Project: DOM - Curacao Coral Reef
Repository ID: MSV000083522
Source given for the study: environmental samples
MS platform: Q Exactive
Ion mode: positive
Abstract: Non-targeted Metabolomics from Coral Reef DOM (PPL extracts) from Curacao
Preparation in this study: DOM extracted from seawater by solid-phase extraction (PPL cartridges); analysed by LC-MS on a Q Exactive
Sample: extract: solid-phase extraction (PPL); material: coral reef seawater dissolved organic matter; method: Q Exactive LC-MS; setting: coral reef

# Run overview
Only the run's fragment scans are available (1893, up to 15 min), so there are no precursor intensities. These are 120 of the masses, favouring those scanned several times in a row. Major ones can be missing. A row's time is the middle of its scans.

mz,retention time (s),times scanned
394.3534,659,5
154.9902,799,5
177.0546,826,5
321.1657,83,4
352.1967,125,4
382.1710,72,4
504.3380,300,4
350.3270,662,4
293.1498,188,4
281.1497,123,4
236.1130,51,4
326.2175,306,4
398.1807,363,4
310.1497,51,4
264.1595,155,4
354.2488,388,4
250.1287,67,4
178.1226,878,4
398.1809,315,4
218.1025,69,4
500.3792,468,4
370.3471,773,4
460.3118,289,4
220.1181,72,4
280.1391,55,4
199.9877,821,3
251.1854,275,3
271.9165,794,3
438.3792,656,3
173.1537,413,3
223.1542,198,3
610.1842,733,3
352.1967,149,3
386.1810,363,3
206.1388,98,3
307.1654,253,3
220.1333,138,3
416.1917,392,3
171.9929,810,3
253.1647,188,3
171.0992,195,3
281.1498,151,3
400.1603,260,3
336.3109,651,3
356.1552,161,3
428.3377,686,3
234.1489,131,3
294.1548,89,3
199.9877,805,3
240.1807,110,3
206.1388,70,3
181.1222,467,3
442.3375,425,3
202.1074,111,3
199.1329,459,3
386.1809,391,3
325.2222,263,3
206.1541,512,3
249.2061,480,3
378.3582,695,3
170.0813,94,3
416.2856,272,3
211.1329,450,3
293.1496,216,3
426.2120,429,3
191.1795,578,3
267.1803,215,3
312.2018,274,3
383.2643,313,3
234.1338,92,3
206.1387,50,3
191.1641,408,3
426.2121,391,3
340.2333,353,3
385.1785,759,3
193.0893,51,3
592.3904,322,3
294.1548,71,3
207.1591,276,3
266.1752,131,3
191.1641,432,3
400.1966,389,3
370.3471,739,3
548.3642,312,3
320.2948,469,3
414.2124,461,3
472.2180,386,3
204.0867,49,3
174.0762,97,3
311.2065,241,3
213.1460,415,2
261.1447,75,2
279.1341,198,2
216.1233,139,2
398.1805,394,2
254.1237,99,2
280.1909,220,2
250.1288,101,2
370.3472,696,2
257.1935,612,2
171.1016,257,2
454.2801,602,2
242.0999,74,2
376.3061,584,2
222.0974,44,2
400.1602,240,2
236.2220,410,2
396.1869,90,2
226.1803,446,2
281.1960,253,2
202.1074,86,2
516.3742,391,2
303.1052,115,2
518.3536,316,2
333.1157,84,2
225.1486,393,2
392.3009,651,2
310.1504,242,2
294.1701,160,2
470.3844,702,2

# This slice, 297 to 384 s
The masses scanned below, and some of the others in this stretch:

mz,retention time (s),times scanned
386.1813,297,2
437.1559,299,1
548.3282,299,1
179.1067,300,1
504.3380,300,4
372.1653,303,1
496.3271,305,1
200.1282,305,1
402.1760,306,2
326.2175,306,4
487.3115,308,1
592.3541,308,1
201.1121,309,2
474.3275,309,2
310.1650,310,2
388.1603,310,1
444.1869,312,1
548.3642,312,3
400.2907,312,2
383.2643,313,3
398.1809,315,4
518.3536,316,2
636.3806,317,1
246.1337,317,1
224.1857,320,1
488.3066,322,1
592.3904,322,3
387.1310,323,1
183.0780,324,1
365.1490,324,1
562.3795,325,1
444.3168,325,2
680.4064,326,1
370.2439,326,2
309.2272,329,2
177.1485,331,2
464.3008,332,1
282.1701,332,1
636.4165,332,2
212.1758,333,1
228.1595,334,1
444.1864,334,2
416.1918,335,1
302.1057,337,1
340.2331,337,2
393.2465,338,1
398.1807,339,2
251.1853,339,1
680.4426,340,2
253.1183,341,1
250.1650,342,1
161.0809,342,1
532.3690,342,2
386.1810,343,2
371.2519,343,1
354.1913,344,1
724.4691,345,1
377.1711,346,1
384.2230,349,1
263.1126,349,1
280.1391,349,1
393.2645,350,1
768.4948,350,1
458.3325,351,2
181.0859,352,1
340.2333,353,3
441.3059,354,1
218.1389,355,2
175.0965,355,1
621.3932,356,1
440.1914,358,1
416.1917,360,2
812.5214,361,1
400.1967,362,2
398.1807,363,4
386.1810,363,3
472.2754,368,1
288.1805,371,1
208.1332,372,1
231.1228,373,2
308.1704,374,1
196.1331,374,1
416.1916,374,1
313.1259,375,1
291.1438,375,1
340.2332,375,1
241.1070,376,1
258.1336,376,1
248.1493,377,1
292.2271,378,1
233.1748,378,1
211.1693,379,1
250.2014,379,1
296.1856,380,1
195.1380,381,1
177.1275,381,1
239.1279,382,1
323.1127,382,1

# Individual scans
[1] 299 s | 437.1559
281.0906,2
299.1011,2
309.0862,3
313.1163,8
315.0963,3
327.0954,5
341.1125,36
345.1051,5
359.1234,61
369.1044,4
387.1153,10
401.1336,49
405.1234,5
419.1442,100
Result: Best formula C20H24N2O9 as [M+H]+; not identified further.
Peak formulas, by exact mass: 341.1125: C18H17N2O5+ | 359.1234: C18H19N2O6+ | 401.1336: C20H21N2O7+ | 419.1442: C20H23N2O8+

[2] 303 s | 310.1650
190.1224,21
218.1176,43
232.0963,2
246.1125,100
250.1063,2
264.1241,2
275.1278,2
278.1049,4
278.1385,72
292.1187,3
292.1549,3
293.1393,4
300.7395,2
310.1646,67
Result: Ion formula C16H24NO5+; adduct and structure open. Confidence 1.00.
Peak formulas, by exact mass: 190.1224: C12H16NO+ | 218.1176: C13H16NO2+ | 246.1125: C14H16NO3+ | 278.1385: C15H20NO4+ | 310.1646: C16H24NO5+ precursor

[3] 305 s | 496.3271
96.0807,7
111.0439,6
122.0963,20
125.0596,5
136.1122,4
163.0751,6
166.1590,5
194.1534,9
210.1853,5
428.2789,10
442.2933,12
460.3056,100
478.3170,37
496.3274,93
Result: Likely formula C27H45NO7 ([M+H]+, ion C27H46NO7+). Confidence 0.84.
Peak formulas, by exact mass: 96.0807: C6H10N+ | 111.0439: C6H7O2+ | 122.0963: C8H12N+ | 125.0596: C7H9O2+ | 136.1122: C9H14N+ | 163.0751: C10H11O2+ | 166.1590: C11H20N+ | 194.1534: C12H20NO+ | 210.1853: C13H24NO+ | 428.2789: C26H38NO4+ | 442.2933: C24H42O7+• | 460.3056: C27H42NO5+ | 478.3170: C27H44NO6+ | 496.3274: C27H46NO7+ precursor

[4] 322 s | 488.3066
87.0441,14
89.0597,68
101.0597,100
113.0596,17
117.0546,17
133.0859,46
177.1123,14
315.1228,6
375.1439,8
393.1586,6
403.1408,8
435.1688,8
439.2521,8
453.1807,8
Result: Likely formula C21H42O11 ([M+NH4]+, ion C21H46NO11+). Confidence 0.91.
Peak formulas, by exact mass: 87.0441: C4H7O2+ | 89.0597: C4H9O2+ | 101.0597: C5H9O2+ | 113.0596: C6H9O2+ | 117.0546: C5H9O3+ | 133.0859: C6H13O3+ | 177.1123: C8H17O4+

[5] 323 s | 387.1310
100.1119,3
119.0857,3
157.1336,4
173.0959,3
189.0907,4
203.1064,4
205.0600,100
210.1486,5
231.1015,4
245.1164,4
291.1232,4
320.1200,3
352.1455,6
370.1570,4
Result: Ion formula C12H30NaO8P2+; adduct and structure open. Another ion of the same compound would help confirm this. Confidence 0.98.
Peak formulas, by exact mass: 205.0600: C6H15NaO4P+

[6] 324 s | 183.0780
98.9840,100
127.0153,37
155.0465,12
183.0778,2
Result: Triethyl phosphate, CCOP(=O)(OCC)OCC; C6H15O4P, [M+H]+. No standard was run. Confidence 0.98. Likely class: Organic phosphoric acids and derivatives.
Candidates for C6H15O4P [M+H]+, with the chance of each: Triethyl phosphate, CCOP(=O)(OCC)OCC, p=98% | other, p=2%
Peak formulas, by exact mass: 98.9840: H4O4P+ | 127.0153: C2H8O4P+ | 155.0465: C4H12O4P+ | 183.0778: C6H16O4P+ precursor

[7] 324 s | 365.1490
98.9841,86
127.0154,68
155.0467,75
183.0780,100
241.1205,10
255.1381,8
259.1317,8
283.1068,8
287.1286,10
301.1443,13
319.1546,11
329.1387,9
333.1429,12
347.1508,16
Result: Elutes with scan 6, and the two masses fit one molecule, C6H15O4P, as [M+H]+ there and [2M+H]+ here. So this ion is probably C12H31O8P2+.
Peak formulas, by exact mass: 98.9841: H4O4P+ | 127.0154: C2H8O4P+ | 155.0467: C4H12O4P+ | 183.0780: C6H16O4P+ | 241.1205: C9H22O5P+

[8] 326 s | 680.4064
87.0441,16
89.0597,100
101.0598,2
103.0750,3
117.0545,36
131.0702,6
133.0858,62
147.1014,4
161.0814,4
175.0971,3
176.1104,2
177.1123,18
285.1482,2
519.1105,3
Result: Likely formula C29H58O16 ([M+NH4]+, ion C29H62NO16+). Confidence 0.82. Likely class: Carboxylic acids and derivatives.
Candidates for C29H58O16 [M+NH4]+, with the chance of each: O=C(O)CCOCCOCCOCCOCCOCCOCCOCCOCCOCCOCCOCCOCCOCCO, p=21% | COC(=O)COCCOCCOCCOCCOCCOCCOCCOCCOCCOCCOCCOCCOCCO, p=11% | O=COCCOCCOCCOCCOCCOCCOCCOCCOCCOCCOCCOCCOCCOCCO (in silico), p=4% | other, p=64%
Peak formulas, by exact mass: 87.0441: C4H7O2+ | 89.0597: C4H9O2+ | 117.0545: C5H9O3+ | 131.0702: C6H11O3+ | 133.0858: C6H13O3+ | 177.1123: C8H17O4+

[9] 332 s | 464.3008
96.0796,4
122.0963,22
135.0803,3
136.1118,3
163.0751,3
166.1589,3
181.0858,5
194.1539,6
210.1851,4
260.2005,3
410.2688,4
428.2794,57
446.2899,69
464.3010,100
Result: Ion formula C26H42NO6+; adduct and structure open. Confidence 1.00.
Peak formulas, by exact mass: 122.0963: C8H12N+ | 163.0751: C10H11O2+ | 166.1589: C11H20N+ | 181.0858: C10H13O3+ | 194.1539: C12H20NO+ | 210.1851: C13H24NO+ | 410.2688: C26H36NO3+ | 428.2794: C26H38NO4+ | 446.2899: C26H40NO5+ | 464.3010: C26H42NO6+ precursor

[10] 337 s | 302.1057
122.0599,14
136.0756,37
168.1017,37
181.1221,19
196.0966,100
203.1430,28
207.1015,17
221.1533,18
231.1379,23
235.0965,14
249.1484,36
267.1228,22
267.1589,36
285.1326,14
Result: By mass alone: 136.0756 C8H10NO+, 122.0599 C7H8NO+. Ranked ion formulas (unconfirmed): C13H20NO5S+, score 0.16.

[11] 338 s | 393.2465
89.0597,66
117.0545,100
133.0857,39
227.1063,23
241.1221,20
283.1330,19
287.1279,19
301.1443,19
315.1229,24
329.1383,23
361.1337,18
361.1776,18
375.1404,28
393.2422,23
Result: By mass alone: 133.0857 C6H13O3+, 117.0545 C5H9O3+, 89.0597 C4H9O2+.

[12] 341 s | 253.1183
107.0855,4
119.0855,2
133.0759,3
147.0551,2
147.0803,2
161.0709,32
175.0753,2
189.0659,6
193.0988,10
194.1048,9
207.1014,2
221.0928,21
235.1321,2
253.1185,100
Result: Likely formula C12H16N2O4 ([M+H]+, ion C12H17N2O4+). Confidence 0.98.
Candidates for C12H16N2O4 [M+H]+, with the chance of each: methyl 3-[5-(3-methoxy-3-oxopropyl)pyrazin-2-yl]propanoate, COC(=O)CCc1cnc(CCC(=O)OC)cn1, p=11% | other, p=89%
Peak formulas, by exact mass: 107.0855: C8H11+ | 119.0855: C9H11+ | 133.0759: C8H9N2+ | 147.0551: C8H7N2O+ | 147.0803: C10H11O+ | 161.0709: C9H9N2O+ | 175.0753: C11H11O2+ | 189.0659: C10H9N2O2+ | 194.1048: C10H14N2O2+• | 221.0928: C11H13N2O3+ | 253.1185: C12H17N2O4+ precursor

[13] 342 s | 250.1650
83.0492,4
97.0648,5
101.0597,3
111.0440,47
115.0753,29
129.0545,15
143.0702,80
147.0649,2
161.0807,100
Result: Likely formula C11H20O5 ([M+NH4]+, ion C11H24NO5+). Confidence 0.99.
Candidates for C11H20O5 [M+NH4]+, with the chance of each: 7-(4-hydroxybutoxy)-7-oxoheptanoic acid, O=C(O)CCCCCC(=O)OCCCCO, p=11% | 6-O-(4-hydroxybutyl) 1-O-methyl hexanedioate, COC(=O)CCCCC(=O)OCCCCO, p=8% | other, p=81%
Peak formulas, by exact mass: 83.0492: C5H7O+ | 97.0648: C6H9O+ | 111.0440: C6H7O2+ | 115.0753: C6H11O2+ | 129.0545: C6H9O3+ | 161.0807: C7H13O4+

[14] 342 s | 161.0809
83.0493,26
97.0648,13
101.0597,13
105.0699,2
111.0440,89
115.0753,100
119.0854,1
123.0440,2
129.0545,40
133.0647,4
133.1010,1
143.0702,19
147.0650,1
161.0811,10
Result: Ion formula C7H13O4+; adduct and structure open. May be an in-source fragment. Confidence 1.00.
Peak formulas, by exact mass: 83.0493: C5H7O+ | 97.0648: C6H9O+ | 101.0597: C5H9O2+ | 111.0440: C6H7O2+ | 115.0753: C6H11O2+ | 129.0545: C6H9O3+ | 143.0702: C7H11O3+ | 161.0811: C7H13O4+ precursor

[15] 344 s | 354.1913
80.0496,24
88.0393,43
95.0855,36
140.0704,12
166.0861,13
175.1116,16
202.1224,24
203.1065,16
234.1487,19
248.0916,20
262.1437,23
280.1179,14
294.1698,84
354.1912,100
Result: Ion formula C18H28NO6+; adduct and structure open. Confidence 0.99.
Peak formulas, by exact mass: 80.0496: C5H6N+ | 88.0393: C3H6NO2+ | 95.0855: C7H11+ | 140.0704: C7H10NO2+ | 166.0861: C9H12NO2+ | 175.1116: C12H15O+ | 202.1224: C13H16NO+ | 203.1065: C13H15O2+ | 234.1487: C14H20NO2+ | 262.1437: C15H20NO3+ | 280.1179: C14H18NO5+ | 294.1698: C16H24NO4+ | 354.1912: C18H28NO6+ precursor

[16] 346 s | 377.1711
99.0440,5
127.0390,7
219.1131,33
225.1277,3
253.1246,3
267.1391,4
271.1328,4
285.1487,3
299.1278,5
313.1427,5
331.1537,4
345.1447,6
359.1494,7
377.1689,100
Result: Neutral losses: CH4O to 345.1447. By mass alone: 127.0390 C6H7O3+, 99.0440 C5H7O2+. Ranked ion formulas (unconfirmed): C19H25N2O6+, score 0.25.

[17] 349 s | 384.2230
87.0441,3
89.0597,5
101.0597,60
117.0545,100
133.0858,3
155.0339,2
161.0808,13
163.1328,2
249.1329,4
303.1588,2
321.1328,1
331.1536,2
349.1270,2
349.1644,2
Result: Likely formula C16H30O9 ([M+NH4]+, ion C16H34NO9+). Confidence 0.93.
Candidates for C16H30O9 [M+NH4]+, with the chance of each: CCOC(=O)CCOCCOCCOCCOCCOCC(=O)OC, p=10% | COC(=O)COCCOCCOCCOCCOCCOCC(C)=O (in silico), p=5% | other, p=85%
Peak formulas, by exact mass: 89.0597: C4H9O2+ | 101.0597: C5H9O2+ | 117.0545: C5H9O3+ | 161.0808: C7H13O4+

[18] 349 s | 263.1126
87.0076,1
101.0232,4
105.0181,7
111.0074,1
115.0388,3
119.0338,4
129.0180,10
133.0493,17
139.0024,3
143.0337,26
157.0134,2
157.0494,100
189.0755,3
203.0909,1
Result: Likely formula C11H18O7 ([M+H]+, ion C11H19O7+). Confidence 1.00. Likely class: Carboxylic acids and derivatives.
Peak formulas, by exact mass: 101.0232: C4H5O3+ | 105.0181: C3H5O4+ | 129.0180: C5H5O4+ | 133.0493: C5H9O4+ | 143.0337: C6H7O4+ | 157.0494: C7H9O4+

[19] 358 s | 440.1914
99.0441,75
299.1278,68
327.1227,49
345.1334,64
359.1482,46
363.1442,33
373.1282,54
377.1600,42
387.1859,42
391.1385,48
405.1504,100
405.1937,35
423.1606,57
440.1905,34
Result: Likely formula C21H26O9 ([M+NH4]+, ion C21H30NO9+). Confidence 0.97.
Peak formulas, by exact mass: 99.0441: C5H7O2+ | 299.1278: C18H19O4+ | 327.1227: C19H19O5+ | 345.1334: C19H21O6+ | 359.1482: C20H23O6+ | 363.1442: C19H23O7+ | 373.1282: C20H21O7+ | 377.1600: C20H25O7+ | 391.1385: C20H23O8+ | 440.1905: C21H30NO9+ precursor

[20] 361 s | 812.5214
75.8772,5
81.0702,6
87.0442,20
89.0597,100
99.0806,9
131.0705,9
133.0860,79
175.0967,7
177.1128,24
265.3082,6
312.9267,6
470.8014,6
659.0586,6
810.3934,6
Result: Likely formula C36H74O18 ([M+NH4]+, ion C36H78NO18+). Confidence 0.89. Likely class: Organooxygen compounds.
Peak formulas, by exact mass: 81.0702: C6H9+ | 87.0442: C4H7O2+ | 89.0597: C4H9O2+ | 99.0806: C6H11O+ | 131.0705: C6H11O3+ | 133.0860: C6H13O3+ | 175.0967: C8H15O4+ | 177.1128: C8H17O4+

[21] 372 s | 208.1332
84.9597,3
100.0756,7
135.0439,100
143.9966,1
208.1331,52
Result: Ion formula C12H18NO2+; adduct and structure open. Confidence 1.00. Likely class: Benzene and substituted derivatives.
Peak formulas, by exact mass: 100.0756: C5H10NO+ | 135.0439: C8H7O2+ | 208.1331: C12H18NO2+ precursor

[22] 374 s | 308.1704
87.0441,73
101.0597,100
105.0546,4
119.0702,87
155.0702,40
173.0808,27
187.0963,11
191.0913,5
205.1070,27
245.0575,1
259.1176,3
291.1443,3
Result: [M+NH4]+ of C13H22O7; best candidate, uncertain: COC(=O)CC(C)OC(=O)CC(C)OC(=O)CC(C)O. Confidence 0.51. Likely class: Carboxylic acids and derivatives.
Candidates for C13H22O7 [M+NH4]+, with the chance of each: COC(=O)CC(C)OC(=O)CC(C)OC(=O)CC(C)O, p=51% | other, p=49%
Peak formulas, by exact mass: 87.0441: C4H7O2+ | 101.0597: C5H9O2+ | 105.0546: C4H9O3+ | 119.0702: C5H11O3+ | 155.0702: C8H11O3+ | 173.0808: C8H13O4+ | 187.0963: C9H15O4+ | 191.0913: C8H15O5+ | 205.1070: C9H17O5+

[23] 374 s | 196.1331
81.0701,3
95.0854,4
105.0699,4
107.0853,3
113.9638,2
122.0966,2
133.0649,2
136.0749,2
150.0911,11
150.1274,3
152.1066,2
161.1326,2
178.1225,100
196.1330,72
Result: Ion formula C11H18NO2+; adduct and structure open. Confidence 1.00.
Peak formulas, by exact mass: 95.0854: C7H11+ | 150.0911: C9H12NO+ | 178.1225: C11H16NO+ | 196.1330: C11H18NO2+ precursor

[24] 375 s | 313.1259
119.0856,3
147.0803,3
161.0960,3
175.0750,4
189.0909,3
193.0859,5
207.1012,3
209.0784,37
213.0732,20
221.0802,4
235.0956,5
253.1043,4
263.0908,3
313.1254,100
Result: Comes out with scan 22, and the two masses fit one molecule, C13H22O7, as [M+NH4]+ there and [M+Na]+ here. So this ion is probably C13H22NaO7+.
Candidates for C13H22O7 [M+Na]+, with the chance of each: COC(=O)CC(C)OC(=O)CC(C)OC(=O)CC(C)O, p=11% | other, p=89%
Peak formulas, by exact mass: 119.0856: C9H11+ | 147.0803: C10H11O+ | 161.0960: C11H13O+ | 175.0750: C11H11O2+ | 189.0909: C12H13O2+ | 193.0859: C11H13O3+ | 207.1012: C12H15O3+ | 209.0784: C9H14NaO4+ | 213.0732: C8H14NaO5+ | 221.0802: C12H13O4+ | 235.0956: C13H15O4+ | 253.1043: C11H18NaO5+ | 313.1254: C13H22NaO7+ precursor

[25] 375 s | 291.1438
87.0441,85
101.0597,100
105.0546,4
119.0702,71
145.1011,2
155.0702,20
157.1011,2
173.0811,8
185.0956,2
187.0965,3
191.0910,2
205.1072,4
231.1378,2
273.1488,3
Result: Comes out with scan 22, and together they fit one molecule, C13H22O7, as [M+NH4]+ there and [M+H]+ here. So this ion is probably C13H23O7+.
Peak formulas, by exact mass: 87.0441: C4H7O2+ | 101.0597: C5H9O2+ | 119.0702: C5H11O3+ | 155.0702: C8H11O3+ | 173.0811: C8H13O4+ | 205.1072: C9H17O5+

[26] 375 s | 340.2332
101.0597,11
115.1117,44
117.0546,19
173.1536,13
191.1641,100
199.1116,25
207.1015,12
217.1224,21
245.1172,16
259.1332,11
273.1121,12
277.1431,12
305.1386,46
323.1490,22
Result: Ion formula C15H34NO7+; adduct and structure open. Another ion of the same compound would help confirm this. Confidence 0.92.
Peak formulas, by exact mass: 101.0597: C5H9O2+ | 115.1117: C7H15O+ | 117.0546: C5H9O3+ | 173.1536: C10H21O2+ | 191.1641: C10H23O3+

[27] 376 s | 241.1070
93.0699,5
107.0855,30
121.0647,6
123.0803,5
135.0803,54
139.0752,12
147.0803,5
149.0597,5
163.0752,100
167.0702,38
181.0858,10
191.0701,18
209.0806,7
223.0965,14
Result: Ion formula C12H17O5+; adduct and structure open. Confidence 1.00.
Peak formulas, by exact mass: 93.0699: C7H9+ | 107.0855: C8H11+ | 121.0647: C8H9O+ | 123.0803: C8H11O+ | 135.0803: C9H11O+ | 139.0752: C8H11O2+ | 147.0803: C10H11O+ | 149.0597: C9H9O2+ | 163.0752: C10H11O2+ | 167.0702: C9H11O3+ | 181.0858: C10H13O3+ | 191.0701: C11H11O3+ | 209.0806: C11H13O4+ | 223.0965: C12H15O4+

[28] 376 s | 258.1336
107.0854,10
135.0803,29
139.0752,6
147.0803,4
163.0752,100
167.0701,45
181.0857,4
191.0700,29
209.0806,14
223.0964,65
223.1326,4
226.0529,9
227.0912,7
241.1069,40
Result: Likely formula C12H16O5 ([M+NH4]+, ion C12H20NO5+). Confidence 0.99.
Peak formulas, by exact mass: 107.0854: C8H11+ | 135.0803: C9H11O+ | 139.0752: C8H11O2+ | 163.0752: C10H11O2+ | 167.0701: C9H11O3+ | 191.0700: C11H11O3+ | 209.0806: C11H13O4+ | 223.0964: C12H15O4+ | 227.0912: C11H15O5+ | 241.1069: C12H17O5+

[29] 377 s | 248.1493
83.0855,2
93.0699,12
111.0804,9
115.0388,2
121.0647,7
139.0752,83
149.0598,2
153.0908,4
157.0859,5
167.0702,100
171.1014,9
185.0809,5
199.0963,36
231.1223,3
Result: Likely formula C11H18O5 ([M+NH4]+, ion C11H22NO5+). Confidence 0.99. Likely class: Keto acids and derivatives.
Peak formulas, by exact mass: 93.0699: C7H9+ | 111.0804: C7H11O+ | 121.0647: C8H9O+ | 139.0752: C8H11O2+ | 157.0859: C8H13O3+ | 167.0702: C9H11O3+ | 171.1014: C9H15O3+ | 185.0809: C9H13O4+ | 199.0963: C10H15O4+

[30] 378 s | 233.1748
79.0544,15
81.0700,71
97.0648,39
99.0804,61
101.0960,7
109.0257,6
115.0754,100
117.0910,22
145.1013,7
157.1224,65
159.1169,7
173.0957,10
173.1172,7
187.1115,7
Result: Ion formula C12H25O4+; adduct and structure open. Confidence 0.99.
Peak formulas, by exact mass: 79.0544: C6H7+ | 81.0700: C6H9+ | 97.0648: C6H9O+ | 99.0804: C6H11O+ | 101.0960: C6H13O+ | 115.0754: C6H11O2+ | 117.0910: C6H13O2+ | 145.1013: C11H13+ | 157.1224: C9H17O2+ | 173.1172: C9H17O3+

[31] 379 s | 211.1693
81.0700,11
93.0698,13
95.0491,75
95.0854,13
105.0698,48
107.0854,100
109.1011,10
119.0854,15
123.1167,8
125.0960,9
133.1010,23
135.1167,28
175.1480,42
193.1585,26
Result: Likely formula C13H22O2 ([M+H]+, ion C13H23O2+). Confidence 0.90.
Peak formulas, by exact mass: 81.0700: C6H9+ | 93.0698: C7H9+ | 95.0491: C6H7O+ | 95.0854: C7H11+ | 105.0698: C8H9+ | 107.0854: C8H11+ | 109.1011: C8H13+ | 123.1167: C9H15+ | 125.0960: C8H13O+ | 133.1010: C10H13+ | 135.1167: C10H15+ | 175.1480: C13H19+ | 193.1585: C13H21O+

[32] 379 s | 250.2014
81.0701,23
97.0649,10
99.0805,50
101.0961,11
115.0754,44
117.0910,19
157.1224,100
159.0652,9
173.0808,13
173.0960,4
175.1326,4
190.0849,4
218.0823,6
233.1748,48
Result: Likely formula C12H24O4 ([M+NH4]+, ion C12H28NO4+). Confidence 0.97.
Peak formulas, by exact mass: 81.0701: C6H9+ | 97.0649: C6H9O+ | 99.0805: C6H11O+ | 101.0961: C6H13O+ | 115.0754: C6H11O2+ | 117.0910: C6H13O2+ | 157.1224: C9H17O2+ | 233.1748: C12H25O4+

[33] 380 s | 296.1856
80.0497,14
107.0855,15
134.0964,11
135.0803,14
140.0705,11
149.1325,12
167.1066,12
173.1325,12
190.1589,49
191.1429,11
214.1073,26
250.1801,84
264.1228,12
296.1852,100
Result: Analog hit: Dainic Acid A | CC(C)=CCC=C(C)C1CNC(C(=O)O)C1CC(=O)O | [M+H]+ | delta +14.0157 | +CH2. So [M+H]+ of C16H25NO4. The formula is firmer than the structure.
Peak formulas, by exact mass: 80.0497: C5H6N+ | 107.0855: C8H11+ | 134.0964: C9H12N+ | 135.0803: C9H11O+ | 140.0705: C7H10NO2+ | 149.1325: C11H17+ | 167.1066: C10H15O2+ | 173.1325: C13H17+ | 190.1589: C13H20N+ | 191.1429: C13H19O+ | 214.1073: C10H16NO4+ | 250.1801: C15H24NO2+ | 296.1852: C16H26NO4+ precursor

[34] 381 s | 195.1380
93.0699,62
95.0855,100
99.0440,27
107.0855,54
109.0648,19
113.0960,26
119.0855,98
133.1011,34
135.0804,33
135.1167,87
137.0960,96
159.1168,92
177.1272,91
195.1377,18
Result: Ion formula C12H19O2+; adduct and structure open. Confidence 1.00.
Peak formulas, by exact mass: 93.0699: C7H9+ | 95.0855: C7H11+ | 99.0440: C5H7O2+ | 107.0855: C8H11+ | 109.0648: C7H9O+ | 113.0960: C7H13O+ | 119.0855: C9H11+ | 133.1011: C10H13+ | 135.0804: C9H11O+ | 135.1167: C10H15+ | 137.0960: C9H13O+ | 159.1168: C12H15+ | 177.1272: C12H17O+ | 195.1377: C12H19O2+ precursor

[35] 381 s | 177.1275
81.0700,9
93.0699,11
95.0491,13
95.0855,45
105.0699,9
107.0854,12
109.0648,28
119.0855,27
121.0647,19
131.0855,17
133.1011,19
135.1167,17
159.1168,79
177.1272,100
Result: Ion formula C12H17O+; adduct and structure open. Confidence 1.00.
Peak formulas, by exact mass: 81.0700: C6H9+ | 93.0699: C7H9+ | 95.0491: C6H7O+ | 95.0855: C7H11+ | 105.0699: C8H9+ | 107.0854: C8H11+ | 109.0648: C7H9O+ | 119.0855: C9H11+ | 121.0647: C8H9O+ | 131.0855: C10H11+ | 133.1011: C10H13+ | 135.1167: C10H15+ | 159.1168: C12H15+ | 177.1272: C12H17O+ precursor

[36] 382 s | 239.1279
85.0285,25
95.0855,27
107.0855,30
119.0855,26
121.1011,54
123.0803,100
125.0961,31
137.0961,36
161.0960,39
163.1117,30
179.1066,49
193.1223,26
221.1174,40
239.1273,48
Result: Likely formula C13H18O4 ([M+H]+, ion C13H19O4+). Confidence 0.79.
Peak formulas, by exact mass: 85.0285: C4H5O2+ | 95.0855: C7H11+ | 107.0855: C8H11+ | 119.0855: C9H11+ | 121.1011: C9H13+ | 123.0803: C8H11O+ | 125.0961: C8H13O+ | 137.0961: C9H13O+ | 161.0960: C11H13O+ | 163.1117: C11H15O+ | 179.1066: C11H15O2+ | 193.1223: C12H17O2+ | 221.1174: C13H17O3+ | 239.1273: C13H19O4+ precursor

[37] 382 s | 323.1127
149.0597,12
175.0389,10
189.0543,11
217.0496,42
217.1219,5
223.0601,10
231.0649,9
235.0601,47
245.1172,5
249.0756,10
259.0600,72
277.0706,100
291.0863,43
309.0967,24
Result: Ion formula C16H19O7+; adduct and structure open. Confidence 1.00.
Peak formulas, by exact mass: 149.0597: C9H9O2+ | 175.0389: C10H7O3+ | 189.0543: C11H9O3+ | 217.0496: C12H9O4+ | 217.1219: C14H17O2+ | 223.0601: C11H11O5+ | 231.0649: C13H11O4+ | 235.0601: C12H11O5+ | 245.1172: C15H17O3+ | 249.0756: C13H13O5+ | 259.0600: C14H11O5+ | 277.0706: C14H13O6+ | 291.0863: C15H15O6+ | 309.0967: C15H17O7+

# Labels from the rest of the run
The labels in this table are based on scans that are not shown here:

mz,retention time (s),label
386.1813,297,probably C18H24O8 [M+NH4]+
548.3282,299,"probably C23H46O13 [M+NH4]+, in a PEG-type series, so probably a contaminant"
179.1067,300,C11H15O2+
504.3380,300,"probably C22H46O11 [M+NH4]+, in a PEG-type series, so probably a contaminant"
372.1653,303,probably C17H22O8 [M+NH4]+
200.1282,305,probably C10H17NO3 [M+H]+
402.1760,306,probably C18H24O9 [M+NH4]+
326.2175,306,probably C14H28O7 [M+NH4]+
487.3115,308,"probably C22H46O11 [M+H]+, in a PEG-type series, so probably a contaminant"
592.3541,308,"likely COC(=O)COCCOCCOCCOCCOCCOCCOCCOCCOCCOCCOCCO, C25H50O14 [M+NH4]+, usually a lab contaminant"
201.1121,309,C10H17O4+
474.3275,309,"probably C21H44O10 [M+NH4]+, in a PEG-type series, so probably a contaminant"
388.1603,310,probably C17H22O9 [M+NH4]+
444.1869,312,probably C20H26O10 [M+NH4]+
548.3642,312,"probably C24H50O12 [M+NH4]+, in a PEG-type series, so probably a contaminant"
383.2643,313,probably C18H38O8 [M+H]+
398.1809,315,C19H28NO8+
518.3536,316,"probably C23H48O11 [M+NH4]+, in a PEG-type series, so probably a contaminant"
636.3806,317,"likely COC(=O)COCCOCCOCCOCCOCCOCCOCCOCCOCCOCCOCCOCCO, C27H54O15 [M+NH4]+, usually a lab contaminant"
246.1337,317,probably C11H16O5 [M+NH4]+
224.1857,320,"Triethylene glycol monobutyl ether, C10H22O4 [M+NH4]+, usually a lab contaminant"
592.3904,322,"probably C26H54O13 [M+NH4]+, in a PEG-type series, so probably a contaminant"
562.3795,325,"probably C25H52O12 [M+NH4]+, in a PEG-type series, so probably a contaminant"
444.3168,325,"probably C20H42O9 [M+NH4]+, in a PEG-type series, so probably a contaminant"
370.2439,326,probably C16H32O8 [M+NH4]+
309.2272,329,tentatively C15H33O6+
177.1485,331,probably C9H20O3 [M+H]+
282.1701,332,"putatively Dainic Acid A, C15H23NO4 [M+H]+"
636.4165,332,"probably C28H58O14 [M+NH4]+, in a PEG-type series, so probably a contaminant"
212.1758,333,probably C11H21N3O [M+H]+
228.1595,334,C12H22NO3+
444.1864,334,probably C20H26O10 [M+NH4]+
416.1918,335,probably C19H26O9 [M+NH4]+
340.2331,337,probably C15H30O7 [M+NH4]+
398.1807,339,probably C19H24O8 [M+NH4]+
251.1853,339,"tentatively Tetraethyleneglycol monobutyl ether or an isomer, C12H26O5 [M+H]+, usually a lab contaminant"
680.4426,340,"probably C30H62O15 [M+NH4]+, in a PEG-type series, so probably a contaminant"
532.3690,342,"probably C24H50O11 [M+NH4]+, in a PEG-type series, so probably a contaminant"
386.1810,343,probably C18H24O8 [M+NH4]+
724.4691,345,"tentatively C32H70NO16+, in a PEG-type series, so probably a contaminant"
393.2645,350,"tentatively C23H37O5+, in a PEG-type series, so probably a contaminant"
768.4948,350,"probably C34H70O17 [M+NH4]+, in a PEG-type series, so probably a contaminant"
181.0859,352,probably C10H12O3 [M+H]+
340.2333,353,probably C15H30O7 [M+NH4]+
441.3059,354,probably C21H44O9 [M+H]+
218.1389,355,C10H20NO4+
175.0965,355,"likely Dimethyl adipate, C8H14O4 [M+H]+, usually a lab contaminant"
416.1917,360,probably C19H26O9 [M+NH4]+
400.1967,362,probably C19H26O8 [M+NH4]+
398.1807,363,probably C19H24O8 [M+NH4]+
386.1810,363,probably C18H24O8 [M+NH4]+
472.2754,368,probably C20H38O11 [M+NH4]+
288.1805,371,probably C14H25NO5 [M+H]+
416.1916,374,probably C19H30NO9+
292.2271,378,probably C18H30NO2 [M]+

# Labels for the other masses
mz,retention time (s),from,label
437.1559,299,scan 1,probably C20H24N2O9 [M+H]+
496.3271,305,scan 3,probably C27H45NO7 [M+H]+
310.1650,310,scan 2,C16H24NO5+
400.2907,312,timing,probably [M+NH4]+ of the molecule that gives 383.2643 (C18H38O8)
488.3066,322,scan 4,"probably C21H42O11 [M+NH4]+, in a PEG-type series, so probably a contaminant"
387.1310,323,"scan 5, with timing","probably [2M+Na]+ of the molecule that gives 183.0780 (Triethyl phosphate), usually a lab contaminant"
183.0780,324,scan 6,"Triethyl phosphate, C6H15O4P [M+H]+, usually a lab contaminant"
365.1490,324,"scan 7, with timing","probably [2M+H]+ of the molecule that gives 183.0780 (Triethyl phosphate), usually a lab contaminant"
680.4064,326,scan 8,"probably C29H58O16 [M+NH4]+, in a PEG-type series, so probably a contaminant"
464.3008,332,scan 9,C26H42NO6+
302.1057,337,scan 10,unlabelled
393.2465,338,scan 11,unlabelled
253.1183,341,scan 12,probably C12H16N2O4 [M+H]+
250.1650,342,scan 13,probably C11H20O5 [M+NH4]+
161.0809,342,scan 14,C7H13O4+
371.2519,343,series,"probably a PEG-type polymer or detergent, in a series 44.026 Da apart in neutral mass"
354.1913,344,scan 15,C18H28NO6+
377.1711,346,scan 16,unlabelled
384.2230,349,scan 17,probably C16H30O9 [M+NH4]+
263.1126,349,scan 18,probably C11H18O7 [M+H]+
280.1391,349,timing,probably [M+NH4]+ of the molecule that gives 263.1126 (C11H18O7)
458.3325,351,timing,probably [M+NH4]+ of the molecule that gives 441.3059 (C21H44O9)
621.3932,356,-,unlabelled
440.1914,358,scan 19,probably C21H26O9 [M+NH4]+
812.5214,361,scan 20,"probably C36H74O18 [M+NH4]+, in a PEG-type series, so probably a contaminant"
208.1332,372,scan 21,C12H18NO2+
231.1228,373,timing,probably [M+H]+ of the molecule that gives 248.1493 (C11H18O5)
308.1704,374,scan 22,"tentatively COC(=O)CC(C)OC(=O)CC(C)OC(=O)CC(C)O, C13H22O7 [M+NH4]+"
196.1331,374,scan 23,C11H18NO2+
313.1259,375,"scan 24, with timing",probably [M+Na]+ of the molecule that gives 308.1704 (tentatively COC(=O)CC(C)OC(=O)CC(C)OC(=O)CC(C)O)
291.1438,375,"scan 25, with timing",probably [M+H]+ of the molecule that gives 308.1704 (tentatively COC(=O)CC(C)OC(=O)CC(C)OC(=O)CC(C)O)
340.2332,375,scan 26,probably C15H34NO7+
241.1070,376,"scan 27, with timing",probably [M+H]+ of the molecule that gives 258.1336 (C12H16O5)
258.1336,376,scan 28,probably C12H16O5 [M+NH4]+
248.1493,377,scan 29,probably C11H18O5 [M+NH4]+
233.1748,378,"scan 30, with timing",probably [M+H]+ of the molecule that gives 250.2014 (C12H24O4)
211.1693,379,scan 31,probably C13H22O2 [M+H]+
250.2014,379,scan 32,probably C12H24O4 [M+NH4]+
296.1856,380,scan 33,probably C16H25NO4 [M+H]+
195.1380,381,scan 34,C12H19O2+
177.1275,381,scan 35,C12H17O+
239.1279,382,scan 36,probably C13H18O4 [M+H]+
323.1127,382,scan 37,C16H19O7+

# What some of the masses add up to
- At 313 s, 2 masses probably come from one molecule, C18H38O8: 383.2643 [M+H]+ and 400.2907 [M+NH4]+.
- At 324 s, 3 masses probably come from one molecule, Triethyl phosphate (C6H15O4P), usually a lab contaminant: 183.0780 [M+H]+, 365.1490 [2M+H]+ and 387.1310 [2M+Na]+.
- At 349 s, 2 masses probably come from one molecule, C11H18O7: 263.1126 [M+H]+ and 280.1391 [M+NH4]+.
- At 354 s, 2 masses probably come from one molecule, C21H44O9: 441.3059 [M+H]+ and 458.3325 [M+NH4]+.
- At 374 s, 3 masses probably come from one molecule, tentatively COC(=O)CC(C)OC(=O)CC(C)OC(=O)CC(C)O (C13H22O7): 308.1704 [M+NH4]+, 291.1438 [M+H]+ and 313.1259 [M+Na]+.
- At 376 s, 2 masses probably come from one molecule, C12H16O5: 258.1336 [M+NH4]+ and 241.1070 [M+H]+.
- At 377 s, 2 masses probably come from one molecule, C11H18O5: 248.1493 [M+NH4]+ and 231.1228 [M+H]+.
- At 379 s, 2 masses probably come from one molecule, C12H24O4: 250.2014 [M+NH4]+ and 233.1748 [M+H]+.